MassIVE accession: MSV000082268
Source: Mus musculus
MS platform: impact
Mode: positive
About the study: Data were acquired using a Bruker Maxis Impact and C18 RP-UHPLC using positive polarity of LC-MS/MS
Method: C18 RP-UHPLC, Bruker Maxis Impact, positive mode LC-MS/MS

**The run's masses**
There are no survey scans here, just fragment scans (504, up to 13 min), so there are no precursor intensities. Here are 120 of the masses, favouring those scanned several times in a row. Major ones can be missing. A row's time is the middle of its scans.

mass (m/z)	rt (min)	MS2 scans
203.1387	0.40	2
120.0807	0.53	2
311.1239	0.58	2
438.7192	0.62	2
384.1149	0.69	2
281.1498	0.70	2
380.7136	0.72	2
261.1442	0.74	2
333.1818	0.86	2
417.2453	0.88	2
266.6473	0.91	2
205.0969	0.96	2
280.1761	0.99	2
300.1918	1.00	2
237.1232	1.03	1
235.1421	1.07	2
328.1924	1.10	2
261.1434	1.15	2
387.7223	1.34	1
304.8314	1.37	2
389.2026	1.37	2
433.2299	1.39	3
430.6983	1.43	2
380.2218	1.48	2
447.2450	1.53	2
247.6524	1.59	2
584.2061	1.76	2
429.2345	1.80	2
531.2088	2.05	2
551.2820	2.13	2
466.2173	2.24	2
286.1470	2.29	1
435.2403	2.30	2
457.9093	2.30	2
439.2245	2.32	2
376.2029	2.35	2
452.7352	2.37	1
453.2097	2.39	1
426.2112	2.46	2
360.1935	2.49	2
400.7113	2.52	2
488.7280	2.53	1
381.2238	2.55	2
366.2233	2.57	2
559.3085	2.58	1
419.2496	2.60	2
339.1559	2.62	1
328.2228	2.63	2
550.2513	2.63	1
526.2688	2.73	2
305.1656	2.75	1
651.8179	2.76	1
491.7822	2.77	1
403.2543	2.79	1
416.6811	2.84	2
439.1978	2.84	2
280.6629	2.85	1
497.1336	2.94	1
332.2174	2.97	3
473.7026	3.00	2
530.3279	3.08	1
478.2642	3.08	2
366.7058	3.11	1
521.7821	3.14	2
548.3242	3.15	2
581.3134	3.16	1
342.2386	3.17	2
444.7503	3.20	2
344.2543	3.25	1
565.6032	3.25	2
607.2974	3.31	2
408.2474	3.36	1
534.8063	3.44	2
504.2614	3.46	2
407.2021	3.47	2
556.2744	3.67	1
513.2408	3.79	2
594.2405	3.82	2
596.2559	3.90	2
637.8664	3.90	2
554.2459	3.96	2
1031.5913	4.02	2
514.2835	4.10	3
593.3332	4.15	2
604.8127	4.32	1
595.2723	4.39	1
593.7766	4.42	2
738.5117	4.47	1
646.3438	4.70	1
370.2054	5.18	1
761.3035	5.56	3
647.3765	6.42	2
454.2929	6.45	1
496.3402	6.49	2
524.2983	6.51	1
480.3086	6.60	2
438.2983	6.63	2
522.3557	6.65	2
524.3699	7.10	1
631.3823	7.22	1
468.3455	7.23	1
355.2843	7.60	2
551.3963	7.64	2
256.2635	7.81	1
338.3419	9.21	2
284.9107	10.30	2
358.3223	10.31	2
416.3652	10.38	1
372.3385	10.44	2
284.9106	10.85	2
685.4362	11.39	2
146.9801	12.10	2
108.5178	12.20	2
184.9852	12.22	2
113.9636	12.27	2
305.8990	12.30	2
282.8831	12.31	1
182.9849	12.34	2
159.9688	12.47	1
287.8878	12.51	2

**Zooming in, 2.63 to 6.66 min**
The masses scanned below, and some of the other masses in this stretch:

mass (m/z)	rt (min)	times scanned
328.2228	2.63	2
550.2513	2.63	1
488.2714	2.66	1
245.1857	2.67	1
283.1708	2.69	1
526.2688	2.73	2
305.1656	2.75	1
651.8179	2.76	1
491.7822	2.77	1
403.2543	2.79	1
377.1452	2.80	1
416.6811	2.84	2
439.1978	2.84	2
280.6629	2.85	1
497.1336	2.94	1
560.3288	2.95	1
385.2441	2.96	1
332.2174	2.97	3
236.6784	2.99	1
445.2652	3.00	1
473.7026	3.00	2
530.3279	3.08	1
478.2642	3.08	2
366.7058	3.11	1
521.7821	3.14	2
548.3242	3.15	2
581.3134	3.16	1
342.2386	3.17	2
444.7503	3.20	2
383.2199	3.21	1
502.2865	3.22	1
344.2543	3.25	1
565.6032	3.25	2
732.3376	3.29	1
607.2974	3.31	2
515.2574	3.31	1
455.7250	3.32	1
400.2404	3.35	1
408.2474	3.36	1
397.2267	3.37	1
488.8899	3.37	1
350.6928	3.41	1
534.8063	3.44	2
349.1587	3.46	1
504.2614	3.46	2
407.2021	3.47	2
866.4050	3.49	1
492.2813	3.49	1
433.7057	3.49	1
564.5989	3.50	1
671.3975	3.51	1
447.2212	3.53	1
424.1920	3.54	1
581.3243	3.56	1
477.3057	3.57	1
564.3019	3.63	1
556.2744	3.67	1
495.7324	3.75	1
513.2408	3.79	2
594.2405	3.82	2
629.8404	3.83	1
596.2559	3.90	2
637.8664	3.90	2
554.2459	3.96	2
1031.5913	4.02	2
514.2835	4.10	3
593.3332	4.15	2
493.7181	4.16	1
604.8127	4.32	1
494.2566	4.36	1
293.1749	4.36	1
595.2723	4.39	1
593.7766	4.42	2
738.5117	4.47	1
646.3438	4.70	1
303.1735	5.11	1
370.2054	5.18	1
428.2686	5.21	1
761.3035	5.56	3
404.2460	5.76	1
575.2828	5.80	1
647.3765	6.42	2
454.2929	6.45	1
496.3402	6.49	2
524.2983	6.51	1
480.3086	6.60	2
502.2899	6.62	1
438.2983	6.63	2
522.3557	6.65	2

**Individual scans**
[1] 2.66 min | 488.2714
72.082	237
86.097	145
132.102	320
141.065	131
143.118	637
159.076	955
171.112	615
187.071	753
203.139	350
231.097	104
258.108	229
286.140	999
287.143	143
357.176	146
Ion C21H38N5O8+, likely [M+H]+ of C21H37N5O8; structure open. (p = 0.93). Likely class: Carboxylic acids and derivatives.
Structure candidates for C21H37N5O8 [M+H]+, most likely first: CC(C)CC(NC(=O)C(C)NC(=O)C(CC(=O)O)NC(=O)C(C)NC(=O)C(N)C(C)C)C(=O)O (in silico) (10%) | other (90%)
Peaks: 357.176: C15H25N4O6+ | 286.140: C12H20N3O5+ | 258.108: C10H16N3O5+ | 231.097: C9H15N2O5+ | 203.139: C9H19N2O3+ | 187.071: C7H11N2O4+ | 171.112: C8H15N2O2+ | 159.076: C6H11N2O3+ | 143.118: C7H15N2O+ | 141.065: C6H9N2O2+ | 132.102: C6H14NO2+

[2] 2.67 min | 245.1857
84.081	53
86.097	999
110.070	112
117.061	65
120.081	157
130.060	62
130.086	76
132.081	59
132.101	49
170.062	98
Ion C12H25N2O3+, likely [M+H]+ of C12H24N2O3; structure open. (p = 0.96). Likely class: Carboxylic acids and derivatives.
Peaks: 132.101: C6H14NO2+ | 132.081: C9H10N+ | 130.086: C6H12NO2+ | 86.097: C5H12N+ | 84.081: C5H10N+

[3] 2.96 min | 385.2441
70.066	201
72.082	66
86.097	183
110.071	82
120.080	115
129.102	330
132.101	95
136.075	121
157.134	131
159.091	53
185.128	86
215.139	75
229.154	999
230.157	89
Ion C18H33N4O5+, likely [M+H]+ of C18H32N4O5; structure open. (p = 0.97).
Structure candidates for C18H32N4O5 [M+H]+, most likely first: CCC(C)C(NC(=O)C1CCCN1C(=O)C(NC(=O)CN)C(C)C)C(=O)O (in silico) (12%) | CC(C)CC(NC(=O)C1CCCN1C(=O)C(NC(=O)CN)C(C)C)C(=O)O (in silico) (5%) | other (83%)
Peaks: 229.154: C11H21N2O3+ | 215.139: C10H19N2O3+ | 185.128: C9H17N2O2+ | 159.091: C10H11N2+ | 157.134: C8H17N2O+ | 110.071: C5H8N3+ | 86.097: C5H12N+

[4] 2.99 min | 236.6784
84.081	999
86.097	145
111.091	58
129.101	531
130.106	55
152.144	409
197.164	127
No confident formula. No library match.

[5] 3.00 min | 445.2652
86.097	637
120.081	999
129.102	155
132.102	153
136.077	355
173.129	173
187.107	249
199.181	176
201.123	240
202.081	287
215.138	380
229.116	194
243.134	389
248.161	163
Ion C20H37N4O7+, likely [M+H]+ of C20H36N4O7; structure open. (p = 0.91).
Peaks: 248.161: C10H22N3O4+ | 243.134: C11H19N2O4+ | 215.138: C10H19N2O3+ | 202.081: C7H12N3O4+ | 201.123: C9H17N2O3+ | 199.181: C11H23N2O+ | 187.107: C8H15N2O3+ | 173.129: C8H17N2O2+ | 132.102: C6H14NO2+ | 86.097: C5H12N+

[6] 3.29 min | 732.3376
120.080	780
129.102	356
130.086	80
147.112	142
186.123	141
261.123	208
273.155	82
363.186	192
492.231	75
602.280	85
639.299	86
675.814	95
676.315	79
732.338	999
Fragments with one fitting formula: 147.112 C6H15N2O2+, 130.086 C6H12NO2+. No confident formula. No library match.

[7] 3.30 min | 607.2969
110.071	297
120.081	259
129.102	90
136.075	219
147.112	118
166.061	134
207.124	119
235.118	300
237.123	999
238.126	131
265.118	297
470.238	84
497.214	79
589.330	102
Fragments with one fitting formula: 147.112 C6H15N2O2+, 136.075 C8H10NO+, 110.071 C5H8N3+. Possible markers: 136.075 (tyrosine immonium), 110.071 (histidine immonium). No confident formula. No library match.

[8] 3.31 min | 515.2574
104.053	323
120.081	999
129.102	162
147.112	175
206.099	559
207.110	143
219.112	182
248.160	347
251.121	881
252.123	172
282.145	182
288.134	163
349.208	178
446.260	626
Fragments with one fitting formula: 147.112 C6H15N2O2+. Candidate ion formulas, none certain: C28H39N2O5S+ 0.32. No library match.

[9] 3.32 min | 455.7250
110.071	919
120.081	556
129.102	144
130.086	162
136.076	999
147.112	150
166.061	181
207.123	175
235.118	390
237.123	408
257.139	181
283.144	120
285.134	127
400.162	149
Fragments with one fitting formula: 147.112 C6H15N2O2+, 136.076 C8H10NO+, 130.086 C6H12NO2+, 110.071 C5H8N3+. Possible markers: 136.076 (tyrosine immonium), 110.071 (histidine immonium). No confident formula. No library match.

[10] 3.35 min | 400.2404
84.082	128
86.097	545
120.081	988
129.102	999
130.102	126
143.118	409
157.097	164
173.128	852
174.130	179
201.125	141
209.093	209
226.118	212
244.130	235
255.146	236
Fragments with one fitting formula: 173.128 C8H17N2O2+, 143.118 C7H15N2O+. No confident formula. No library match.

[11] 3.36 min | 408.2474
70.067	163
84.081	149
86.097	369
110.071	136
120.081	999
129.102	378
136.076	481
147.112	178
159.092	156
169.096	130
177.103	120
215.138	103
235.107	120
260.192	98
Ion C21H34N3O5+, likely [M+H]+ of C21H33N3O5; structure open. This scan alone may not settle the call. (p = 0.79).
Structure candidates for C21H33N3O5 [M+H]+, most likely first: Tyr-Leu-Leu, CC(C)CC(NC(=O)C(CC(C)C)NC(=O)C(N)Cc1ccc(O)cc1)C(=O)O (12%) | Neurotensin 11-13, CCC(C)C(NC(=O)C(N)Cc1ccc(O)cc1)C(=O)NC(CC(C)C)C(=O)O (4%) | Tyr-Leu-Ile, CCC(C)C(NC(=O)C(CC(C)C)NC(=O)C(N)Cc1ccc(O)cc1)C(=O)O (3%) | other (81%)
Peaks: 235.107: C12H15N2O3+ | 215.138: C10H19N2O3+ | 177.103: C10H13N2O+ | 159.092: C10H11N2+ | 136.076: C8H10NO+ | 110.071: C5H8N3+ | 86.097: C5H12N+ | 84.081: C5H10N+

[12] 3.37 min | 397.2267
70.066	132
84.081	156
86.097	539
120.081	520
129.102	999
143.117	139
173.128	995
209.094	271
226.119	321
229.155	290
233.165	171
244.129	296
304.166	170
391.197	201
Fragments with one fitting formula: 173.128 C8H17N2O2+, 143.117 C7H15N2O+, 86.097 C5H12N+, 84.081 C5H10N+. Possible markers: 86.097 (leucine or isoleucine immonium), 84.081 (lysine or pipecolate immonium). No confident formula. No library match.

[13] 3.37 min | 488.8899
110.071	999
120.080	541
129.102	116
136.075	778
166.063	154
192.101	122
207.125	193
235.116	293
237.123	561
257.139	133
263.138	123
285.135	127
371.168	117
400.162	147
Fragments with one fitting formula: 110.071 C5H8N3+. Possible markers: 110.071 (histidine immonium). No confident formula. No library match.

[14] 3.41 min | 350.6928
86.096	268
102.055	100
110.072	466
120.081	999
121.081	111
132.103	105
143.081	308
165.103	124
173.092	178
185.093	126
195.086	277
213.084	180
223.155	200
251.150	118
Fragments with one fitting formula: 143.081 C6H11N2O2+, 102.055 C4H8NO2+, 86.096 C5H12N+. Possible markers: 86.096 (leucine or isoleucine immonium). No confident formula. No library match.

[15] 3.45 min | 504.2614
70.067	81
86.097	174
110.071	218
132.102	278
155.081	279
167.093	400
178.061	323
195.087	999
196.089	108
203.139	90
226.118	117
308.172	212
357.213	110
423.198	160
Fragments with one fitting formula: 167.093 C7H11N4O+, 155.081 C7H11N2O2+, 132.102 C6H14NO2+, 110.071 C5H8N3+, 86.097 C5H12N+. Possible markers: 110.071 (histidine immonium), 86.097 (leucine or isoleucine immonium). No confident formula. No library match.

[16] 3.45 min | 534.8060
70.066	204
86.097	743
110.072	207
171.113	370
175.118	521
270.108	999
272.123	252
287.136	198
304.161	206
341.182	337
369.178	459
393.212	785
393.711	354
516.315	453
Fragments with one fitting formula: 171.113 C8H15N2O2+, 86.097 C5H12N+. Possible markers: 86.097 (leucine or isoleucine immonium). No confident formula. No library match.

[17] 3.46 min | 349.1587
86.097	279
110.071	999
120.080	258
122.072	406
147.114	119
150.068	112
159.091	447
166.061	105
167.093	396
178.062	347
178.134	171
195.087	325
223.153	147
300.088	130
Fragments with one fitting formula: 167.093 C7H11N4O+, 110.071 C5H8N3+, 86.097 C5H12N+. Possible markers: 110.071 (histidine immonium), 86.097 (leucine or isoleucine immonium). No confident formula. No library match.

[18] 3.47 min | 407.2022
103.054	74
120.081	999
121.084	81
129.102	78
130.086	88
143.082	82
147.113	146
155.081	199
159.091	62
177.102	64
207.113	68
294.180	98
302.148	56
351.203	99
Fragments with one fitting formula: 159.091 C10H11N2+, 155.081 C7H11N2O2+, 147.113 C6H15N2O2+, 130.086 C6H12NO2+, 103.054 C8H7+. Candidate ion formulas, none certain: C17H31N2O9+ 0.33. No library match.

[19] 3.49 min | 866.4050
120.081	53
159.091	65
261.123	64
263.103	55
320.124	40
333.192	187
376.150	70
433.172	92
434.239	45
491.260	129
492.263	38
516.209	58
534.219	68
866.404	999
Best ion formula, uncertain: C41H56N9O12+. (p = 0.64).
Peaks: 866.404: precursor | 261.123: C14H17N2O3+ | 159.091: C10H11N2+

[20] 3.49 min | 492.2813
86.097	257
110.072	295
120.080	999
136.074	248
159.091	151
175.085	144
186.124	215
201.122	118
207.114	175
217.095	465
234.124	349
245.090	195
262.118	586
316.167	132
Ion C24H38N5O6+, likely [M+H]+ of C24H37N5O6; structure open. (p = 0.92).
Structure candidates for C24H37N5O6 [M+H]+, most likely first: CCC(C)C(NC(=O)C(NC(=O)C(CC(N)=O)NC(=O)C(N)Cc1ccccc1)C(C)C)C(=O)O (in silico) (9%) | CC(C)CC(NC(=O)C(NC(=O)C(CC(N)=O)NC(=O)C(N)Cc1ccccc1)C(C)C)C(=O)O (in silico) (7%) | other (84%)
Peaks: 316.167: C19H24O4+• | 262.118: C13H16N3O3+ | 245.090: C11H11N5O2+• | 234.124: C12H16N3O2+ | 217.095: C10H11N5O+• | 186.124: C8H16N3O2+ | 175.085: C8H9N5+• | 159.091: C10H11N2+ | 136.074: C6H8N4+• | 86.097: C5H12N+

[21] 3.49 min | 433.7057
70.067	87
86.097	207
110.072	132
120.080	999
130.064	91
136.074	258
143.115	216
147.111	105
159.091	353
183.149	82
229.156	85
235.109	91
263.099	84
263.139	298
Fragments with one fitting formula: 159.091 C10H11N2+, 130.064 C9H8N+, 86.097 C5H12N+. Possible markers: 159.091 (tryptophan immonium), 86.097 (leucine or isoleucine immonium). No confident formula. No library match.

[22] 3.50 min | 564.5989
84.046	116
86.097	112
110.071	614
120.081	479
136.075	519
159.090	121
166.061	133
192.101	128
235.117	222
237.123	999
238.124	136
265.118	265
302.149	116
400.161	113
Fragments with one fitting formula: 136.075 C8H10NO+, 110.071 C5H8N3+, 86.097 C5H12N+. Possible markers: 136.075 (tyrosine immonium), 110.071 (histidine immonium). No confident formula. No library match.

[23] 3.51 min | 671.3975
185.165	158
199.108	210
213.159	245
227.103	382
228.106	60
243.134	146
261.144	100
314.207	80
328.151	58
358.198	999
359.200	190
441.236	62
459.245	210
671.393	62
Ion C31H55N6O10+, likely [M+H]+ of C31H54N6O10; structure open. (p = 0.94).
Peaks: 671.393: precursor | 459.245: C20H35N4O8+ | 358.198: C16H28N3O6+ | 314.207: C15H28N3O4+ | 261.144: C11H21N2O5+ | 243.134: C11H19N2O4+ | 227.103: C10H15N2O4+ | 213.159: C11H21N2O2+ | 199.108: C9H15N2O3+ | 185.165: C10H21N2O+

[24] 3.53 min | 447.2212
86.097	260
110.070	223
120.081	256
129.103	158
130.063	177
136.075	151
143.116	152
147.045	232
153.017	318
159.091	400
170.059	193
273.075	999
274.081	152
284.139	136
Fragments with one fitting formula: 159.091 C10H11N2+, 136.075 C8H10NO+, 86.097 C5H12N+. Possible markers: 159.091 (tryptophan immonium), 136.075 (tyrosine immonium), 86.097 (leucine or isoleucine immonium). No confident formula. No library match.

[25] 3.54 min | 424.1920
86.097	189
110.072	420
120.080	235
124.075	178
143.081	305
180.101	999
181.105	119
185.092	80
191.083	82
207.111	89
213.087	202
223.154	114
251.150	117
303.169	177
Fragments with one fitting formula: 143.081 C6H11N2O2+. No confident formula. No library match.

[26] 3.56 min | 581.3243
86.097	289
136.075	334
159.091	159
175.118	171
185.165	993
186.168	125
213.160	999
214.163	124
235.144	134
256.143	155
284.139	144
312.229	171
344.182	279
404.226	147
Fragments with one fitting formula: 159.091 C10H11N2+, 86.097 C5H12N+. Possible markers: 159.091 (tryptophan immonium), 86.097 (leucine or isoleucine immonium). No confident formula. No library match.

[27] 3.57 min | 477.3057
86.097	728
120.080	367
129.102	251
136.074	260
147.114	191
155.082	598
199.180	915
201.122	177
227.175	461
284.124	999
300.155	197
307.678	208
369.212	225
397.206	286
Fragments with one fitting formula: 86.097 C5H12N+. Possible markers: 86.097 (leucine or isoleucine immonium). No confident formula. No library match.

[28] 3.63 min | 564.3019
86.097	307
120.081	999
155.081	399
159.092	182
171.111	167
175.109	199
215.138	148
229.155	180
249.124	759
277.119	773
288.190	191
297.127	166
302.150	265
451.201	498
Ion C27H42N5O8+, likely [M+H]+ of C27H41N5O8; structure open. (p = 0.93). Likely class: Polypeptides.
Structure candidates for C27H41N5O8 [M+H]+, most likely first: CC(C)CC(NC(=O)C(CCC(=O)O)NC(=O)C(N)Cc1ccccc1)C(=O)NCC(=O)NC(C(=O)O)C(C)C (in silico) (12%) | other (88%)
Peaks: 302.150: C16H20N3O3+ | 297.127: C22H17O+ | 288.190: C13H26N3O4+ | 277.119: C14H17N2O4+ | 229.155: C11H21N2O3+ | 159.092: C10H11N2+ | 155.081: C7H11N2O2+ | 86.097: C5H12N+

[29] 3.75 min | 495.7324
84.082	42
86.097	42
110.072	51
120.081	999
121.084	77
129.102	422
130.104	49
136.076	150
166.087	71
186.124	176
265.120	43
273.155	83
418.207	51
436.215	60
Fragments with one fitting formula: 166.087 C9H12NO2+, 136.076 C8H10NO+. Possible markers: 136.076 (tyrosine immonium). No confident formula. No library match.

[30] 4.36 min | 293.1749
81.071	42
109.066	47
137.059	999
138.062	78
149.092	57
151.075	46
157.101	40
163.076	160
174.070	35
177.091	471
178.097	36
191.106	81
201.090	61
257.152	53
Ion C17H25O4+, likely [M+H]+ of C17H24O4; structure open. (p = 0.98).
Structure candidates for C17H24O4 [M+H]+, most likely first: Cc1cc(O)cc2c1OC(C)(CCCC(C)C(=O)O)CC2 (12%) | Cc1cc(O)cc2c1OC(C)(CCC=C(CO)CO)CC2 (7%) | other (81%)
Peaks: 257.152: C17H21O2+ | 191.106: C12H15O2+ | 177.091: C11H13O2+ | 151.075: C9H11O2+ | 137.059: C8H9O2+ | 109.066: C7H9O+

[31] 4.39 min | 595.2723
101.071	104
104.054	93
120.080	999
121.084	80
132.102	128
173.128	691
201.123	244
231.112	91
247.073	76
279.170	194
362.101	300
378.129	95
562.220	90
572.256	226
Best ion formula, uncertain: C26H39N6O10+. (p = 0.59).
Structure candidates for C26H38N6O10 [M+H]+, most likely first: CC(C)CC(NC(=O)C(N)CO)C(=O)NC(CC(=O)O)C(=O)NC(Cc1ccccc1)C(=O)NCC(=O)NCC(=O)O (in silico) (5%) | CC(C)CC(N)C(=O)NC(CC(=O)O)C(=O)NC(CC(N)=O)C(=O)NC(Cc1ccccc1)C(=O)NC(CO)C(=O)O (5%) | CC(C)CC(NC(=O)C(CO)NC(=O)C(N)CC(N)=O)C(=O)NC(CC(=O)O)C(=O)NC(Cc1ccccc1)C(=O)O (4%) | other (86%)
Peaks: 378.129: C17H20N3O7+ | 279.170: C15H23N2O3+ | 231.112: C13H15N2O2+ | 201.123: C9H17N2O3+ | 173.128: C8H17N2O2+ | 132.102: C6H14NO2+ | 101.071: C4H9N2O+

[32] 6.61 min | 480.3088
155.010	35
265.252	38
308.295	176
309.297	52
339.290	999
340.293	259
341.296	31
LPE 18:1, C23H46NO7P, [M+H]+; lysophosphatidylethanolamine by its class-specific fragments. The chain is known only by its carbons and double bonds.
Peaks: 339.290: C21H39O3+ | 308.295: C20H38NO+

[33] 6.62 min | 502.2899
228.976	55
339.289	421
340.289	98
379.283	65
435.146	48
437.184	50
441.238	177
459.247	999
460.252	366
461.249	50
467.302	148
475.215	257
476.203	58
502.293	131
Comes out with scan 32, and the two masses fit one molecule, C23H46NO7P, as [M+H]+ there and [M+Na]+ here. The ion is then C23H46NNaO7P+.
Peaks: 502.293: precursor | 459.247: C21H41NaO7P+ | 441.238: C21H39NaO6P+ | 379.283: C21H40NaO4+ | 339.289: C21H39O3+

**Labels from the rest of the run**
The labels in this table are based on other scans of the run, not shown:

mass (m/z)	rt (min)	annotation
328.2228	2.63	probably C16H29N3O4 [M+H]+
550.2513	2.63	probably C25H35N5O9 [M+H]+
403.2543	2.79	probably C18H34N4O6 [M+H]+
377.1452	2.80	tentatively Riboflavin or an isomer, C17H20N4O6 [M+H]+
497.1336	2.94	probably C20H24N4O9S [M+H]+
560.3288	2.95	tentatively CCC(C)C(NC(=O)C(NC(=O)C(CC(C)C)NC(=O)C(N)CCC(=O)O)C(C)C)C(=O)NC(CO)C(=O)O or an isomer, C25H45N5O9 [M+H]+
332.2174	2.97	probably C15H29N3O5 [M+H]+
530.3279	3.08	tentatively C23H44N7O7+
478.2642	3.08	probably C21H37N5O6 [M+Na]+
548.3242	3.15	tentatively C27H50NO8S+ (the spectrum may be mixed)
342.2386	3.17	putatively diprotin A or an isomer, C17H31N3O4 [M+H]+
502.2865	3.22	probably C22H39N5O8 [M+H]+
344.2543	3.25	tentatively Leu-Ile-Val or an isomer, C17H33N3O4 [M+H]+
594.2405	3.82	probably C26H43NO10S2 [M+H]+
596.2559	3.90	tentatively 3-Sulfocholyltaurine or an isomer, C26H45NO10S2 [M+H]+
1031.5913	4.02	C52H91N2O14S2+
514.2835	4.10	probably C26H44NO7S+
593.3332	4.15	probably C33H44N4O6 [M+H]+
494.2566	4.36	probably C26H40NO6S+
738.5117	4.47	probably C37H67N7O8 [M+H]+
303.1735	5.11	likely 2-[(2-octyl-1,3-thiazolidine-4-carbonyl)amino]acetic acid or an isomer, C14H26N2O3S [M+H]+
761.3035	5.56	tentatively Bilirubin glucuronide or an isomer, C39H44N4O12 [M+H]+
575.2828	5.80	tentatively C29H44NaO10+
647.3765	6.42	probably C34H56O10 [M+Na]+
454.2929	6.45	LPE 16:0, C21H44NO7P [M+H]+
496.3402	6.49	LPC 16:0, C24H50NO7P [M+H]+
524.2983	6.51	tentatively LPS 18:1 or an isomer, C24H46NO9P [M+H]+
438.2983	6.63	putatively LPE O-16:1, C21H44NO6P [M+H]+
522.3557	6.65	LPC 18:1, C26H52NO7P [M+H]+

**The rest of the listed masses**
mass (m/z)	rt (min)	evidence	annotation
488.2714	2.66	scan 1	probably C21H37N5O8 [M+H]+
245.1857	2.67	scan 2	probably C12H24N2O3 [M+H]+
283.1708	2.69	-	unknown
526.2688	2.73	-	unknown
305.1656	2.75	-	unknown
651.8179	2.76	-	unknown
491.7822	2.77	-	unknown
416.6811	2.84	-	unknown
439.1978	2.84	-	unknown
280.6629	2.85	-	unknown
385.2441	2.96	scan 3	probably C18H32N4O5 [M+H]+
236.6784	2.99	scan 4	unknown
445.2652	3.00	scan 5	probably C20H36N4O7 [M+H]+
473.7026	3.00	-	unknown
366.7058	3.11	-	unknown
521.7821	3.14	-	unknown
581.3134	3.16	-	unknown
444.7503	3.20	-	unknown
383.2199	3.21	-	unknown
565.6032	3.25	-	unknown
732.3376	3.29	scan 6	unknown
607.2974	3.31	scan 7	unknown
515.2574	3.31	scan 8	unknown
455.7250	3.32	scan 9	unknown
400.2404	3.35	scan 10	unknown
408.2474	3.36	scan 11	probably C21H33N3O5 [M+H]+
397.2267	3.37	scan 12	unknown
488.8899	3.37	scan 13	unknown
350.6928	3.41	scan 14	unknown
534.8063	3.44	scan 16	unknown
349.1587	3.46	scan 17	unknown
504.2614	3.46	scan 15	unknown
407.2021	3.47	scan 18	unknown
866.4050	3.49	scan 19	tentatively C41H56N9O12+
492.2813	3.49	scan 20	probably C24H37N5O6 [M+H]+
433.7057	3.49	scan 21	unknown
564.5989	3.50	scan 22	unknown
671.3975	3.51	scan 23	probably C31H54N6O10 [M+H]+
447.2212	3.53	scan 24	unknown
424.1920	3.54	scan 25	unknown
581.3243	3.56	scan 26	unknown
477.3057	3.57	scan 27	unknown
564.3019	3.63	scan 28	probably C27H41N5O8 [M+H]+
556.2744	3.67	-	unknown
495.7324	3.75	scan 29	unknown
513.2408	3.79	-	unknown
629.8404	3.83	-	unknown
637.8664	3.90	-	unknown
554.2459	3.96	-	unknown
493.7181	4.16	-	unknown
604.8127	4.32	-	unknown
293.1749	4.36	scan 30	probably C17H24O4 [M+H]+
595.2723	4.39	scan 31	tentatively C26H39N6O10+
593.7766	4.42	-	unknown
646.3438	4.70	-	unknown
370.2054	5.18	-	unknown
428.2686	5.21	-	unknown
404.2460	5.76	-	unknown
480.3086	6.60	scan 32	LPE 18:1, C23H46NO7P [M+H]+
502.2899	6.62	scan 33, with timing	probably [M+Na]+ of the molecule that gives 480.3086 (LPE 18:1)

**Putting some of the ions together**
- At 6.60 min, 2 masses probably come from one molecule, LPE 18:1 (C23H46NO7P): 480.3086 [M+H]+ and 502.2899 [M+Na]+.